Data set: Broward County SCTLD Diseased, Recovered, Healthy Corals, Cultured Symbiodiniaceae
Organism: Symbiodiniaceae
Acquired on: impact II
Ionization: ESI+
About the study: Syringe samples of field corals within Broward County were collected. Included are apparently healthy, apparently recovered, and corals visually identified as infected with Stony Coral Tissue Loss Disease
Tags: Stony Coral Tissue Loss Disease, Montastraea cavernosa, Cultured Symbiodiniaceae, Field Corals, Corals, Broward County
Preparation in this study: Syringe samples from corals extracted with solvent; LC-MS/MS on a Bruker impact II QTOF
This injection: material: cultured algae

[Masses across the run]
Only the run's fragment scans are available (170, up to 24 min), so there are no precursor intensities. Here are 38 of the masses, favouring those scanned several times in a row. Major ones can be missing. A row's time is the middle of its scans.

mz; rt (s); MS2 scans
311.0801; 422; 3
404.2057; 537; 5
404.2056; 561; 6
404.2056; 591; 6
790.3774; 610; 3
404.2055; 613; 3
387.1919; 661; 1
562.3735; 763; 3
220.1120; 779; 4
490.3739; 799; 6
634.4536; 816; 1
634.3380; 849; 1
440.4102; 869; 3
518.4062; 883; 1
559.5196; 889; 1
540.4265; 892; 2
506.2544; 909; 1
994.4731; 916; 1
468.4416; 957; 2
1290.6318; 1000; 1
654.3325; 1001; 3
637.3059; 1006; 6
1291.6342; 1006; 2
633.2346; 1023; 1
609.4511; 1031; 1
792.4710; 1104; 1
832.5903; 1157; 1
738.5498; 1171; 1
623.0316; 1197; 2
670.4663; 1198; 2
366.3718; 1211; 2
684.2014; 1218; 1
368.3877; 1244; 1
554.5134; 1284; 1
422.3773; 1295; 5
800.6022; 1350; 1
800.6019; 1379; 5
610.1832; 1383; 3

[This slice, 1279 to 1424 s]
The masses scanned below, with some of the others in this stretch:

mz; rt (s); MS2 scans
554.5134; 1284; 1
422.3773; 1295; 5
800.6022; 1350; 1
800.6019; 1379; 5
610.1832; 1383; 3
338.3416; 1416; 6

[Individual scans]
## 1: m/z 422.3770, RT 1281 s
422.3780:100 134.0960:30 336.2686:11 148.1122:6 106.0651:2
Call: C30H48N+; most likely C30H47N as [M+H]+. No structure assigned. Likely class: Benzene and substituted derivatives.
Assigned peaks:
422.3780 C30H48N+ precursor
336.2686 C24H34N+ (loss of C6H14)
148.1122 C10H14N+
134.0960 C9H12N+
106.0651 C7H8N+

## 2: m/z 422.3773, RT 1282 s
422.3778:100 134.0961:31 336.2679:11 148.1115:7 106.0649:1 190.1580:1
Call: C30H48N+; most likely C30H47N as [M+H]+. No structure assigned. Likely class: Benzene and substituted derivatives.
Assigned peaks:
422.3778 C30H48N+ precursor
336.2679 C24H34N+ (loss of C6H14)
148.1115 C10H14N+
134.0961 C9H12N+

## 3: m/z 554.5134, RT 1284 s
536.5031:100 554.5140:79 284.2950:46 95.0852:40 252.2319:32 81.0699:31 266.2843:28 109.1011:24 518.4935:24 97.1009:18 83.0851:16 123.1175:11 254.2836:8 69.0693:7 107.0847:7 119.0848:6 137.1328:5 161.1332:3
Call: C34H68NO4+; most likely C34H67NO4 as [M+H]+. No structure assigned. Likely class: Sphingolipids.
Assigned peaks:
554.5140 C34H68NO4+ precursor
536.5031 C34H66NO3+ (loss of H2O)
518.4935 C34H64NO2+ (loss of 2 H2O)
284.2950 C18H38NO+
266.2843 C18H36N+
254.2836 C17H36N+
252.2319 C16H30NO+
137.1328 C10H17+
123.1175 C9H15+
119.0848 C9H11+
109.1011 C8H13+
107.0847 C8H11+
97.1009 C7H13+
95.0852 C7H11+
83.0851 C6H11+
81.0699 C6H9+
69.0693 C5H9+

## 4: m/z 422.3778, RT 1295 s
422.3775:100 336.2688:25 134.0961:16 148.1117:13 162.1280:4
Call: C30H48N+; most likely C30H47N as [M+H]+. No structure assigned. Likely class: Benzene and substituted derivatives.
Assigned peaks:
422.3775 C30H48N+ precursor
336.2688 C24H34N+ (loss of C6H14)
162.1280 C11H16N+
148.1117 C10H14N+
134.0961 C9H12N+

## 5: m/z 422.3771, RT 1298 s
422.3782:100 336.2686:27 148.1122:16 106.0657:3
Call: Ion formula probably C30H48N+.
Assigned peaks:
422.3782 C30H48N+ precursor
336.2686 C24H34N+ (loss of C6H14)
148.1122 C10H14N+
106.0657 C7H8N+
Ranked candidates for C30H47N [M+H]+:
CCCC(C)CC(C)(C)c1ccc(Nc2ccc(C(C)(C)CC(C)CCC)cc2)cc1 (0.11)
CC(C)C(C)(C)C(C)(C)c1ccc(Nc2ccc(C(C)(C)C(C)(C)C(C)C)cc2)cc1 (0.06)
CCCC(C)CC(C)(C)c1ccc(Nc2ccc(C(C)(C)CC(C)C(C)C)cc2)cc1 (0.05)
CC(C)(C)CCC(C)(C)c1ccc(Nc2ccc(C(C)(C)CCC(C)(C)C)cc2)cc1 (0.05)
CC(C)C(C)CC(C)(C)c1ccc(Nc2ccc(C(C)(C)CC(C)C(C)C)cc2)cc1 (0.04)
none of these (0.69)

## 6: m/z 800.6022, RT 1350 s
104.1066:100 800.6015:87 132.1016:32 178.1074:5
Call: Ion formula probably C48H82NO8+.
Assigned peaks:
800.6015 C48H82NO8+ precursor
178.1074 C7H16NO4+
132.1016 C6H14NO2+
104.1066 C5H14NO+

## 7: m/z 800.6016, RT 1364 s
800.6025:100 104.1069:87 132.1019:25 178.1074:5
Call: Ion formula probably C48H82NO8+.
Assigned peaks:
800.6025 C48H82NO8+ precursor
178.1074 C7H16NO4+
132.1019 C6H14NO2+
104.1069 C5H14NO+

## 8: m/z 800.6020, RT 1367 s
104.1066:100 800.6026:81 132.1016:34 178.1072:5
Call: Ion formula probably C48H82NO8+.
Assigned peaks:
800.6026 C48H82NO8+ precursor
178.1072 C7H16NO4+
132.1016 C6H14NO2+
104.1066 C5H14NO+

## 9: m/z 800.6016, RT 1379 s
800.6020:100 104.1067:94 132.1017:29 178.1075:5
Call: Ion formula probably C48H82NO8+.
Assigned peaks:
800.6020 C48H82NO8+ precursor
178.1075 C7H16NO4+
132.1017 C6H14NO2+
104.1067 C5H14NO+

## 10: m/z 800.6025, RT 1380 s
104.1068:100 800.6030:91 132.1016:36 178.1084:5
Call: Ion formula probably C48H82NO8+.
Assigned peaks:
800.6030 C48H82NO8+ precursor
178.1084 C7H16NO4+
132.1016 C6H14NO2+
104.1068 C5H14NO+

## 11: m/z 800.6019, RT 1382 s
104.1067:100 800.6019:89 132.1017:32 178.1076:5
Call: Ion formula probably C48H82NO8+.
Assigned peaks:
800.6019 C48H82NO8+ precursor
178.1076 C7H16NO4+
132.1017 C6H14NO2+
104.1067 C5H14NO+

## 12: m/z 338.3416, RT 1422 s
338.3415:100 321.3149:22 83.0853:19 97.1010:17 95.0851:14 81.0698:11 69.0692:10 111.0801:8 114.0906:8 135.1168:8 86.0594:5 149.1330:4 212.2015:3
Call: Tentatively the lipid FA 22:1 amide (C22H43NO, [M+H]+).
Assigned peaks:
338.3415 C22H44NO+ precursor
321.3149 C22H41O+ (loss of NH3)
212.2015 C13H26NO+
149.1330 C11H17+
135.1168 C10H15+
114.0906 C6H12NO+
111.0801 C7H11O+
97.1010 C7H13+
95.0851 C7H11+
86.0594 C4H8NO+
83.0853 C6H11+
81.0698 C6H9+
69.0692 C5H9+

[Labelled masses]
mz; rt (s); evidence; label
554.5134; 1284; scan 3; probably C34H67NO4 [M+H]+
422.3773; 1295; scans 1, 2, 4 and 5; probably C30H47N [M+H]+
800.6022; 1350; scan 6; tentatively C48H82NO8+
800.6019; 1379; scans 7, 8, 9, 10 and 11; tentatively C48H82NO8+
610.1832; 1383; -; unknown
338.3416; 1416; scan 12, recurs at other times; tentatively FA 22:1 amide, C22H43NO [M+H]+, usually a lab contaminant (perhaps background, or a peak's tail)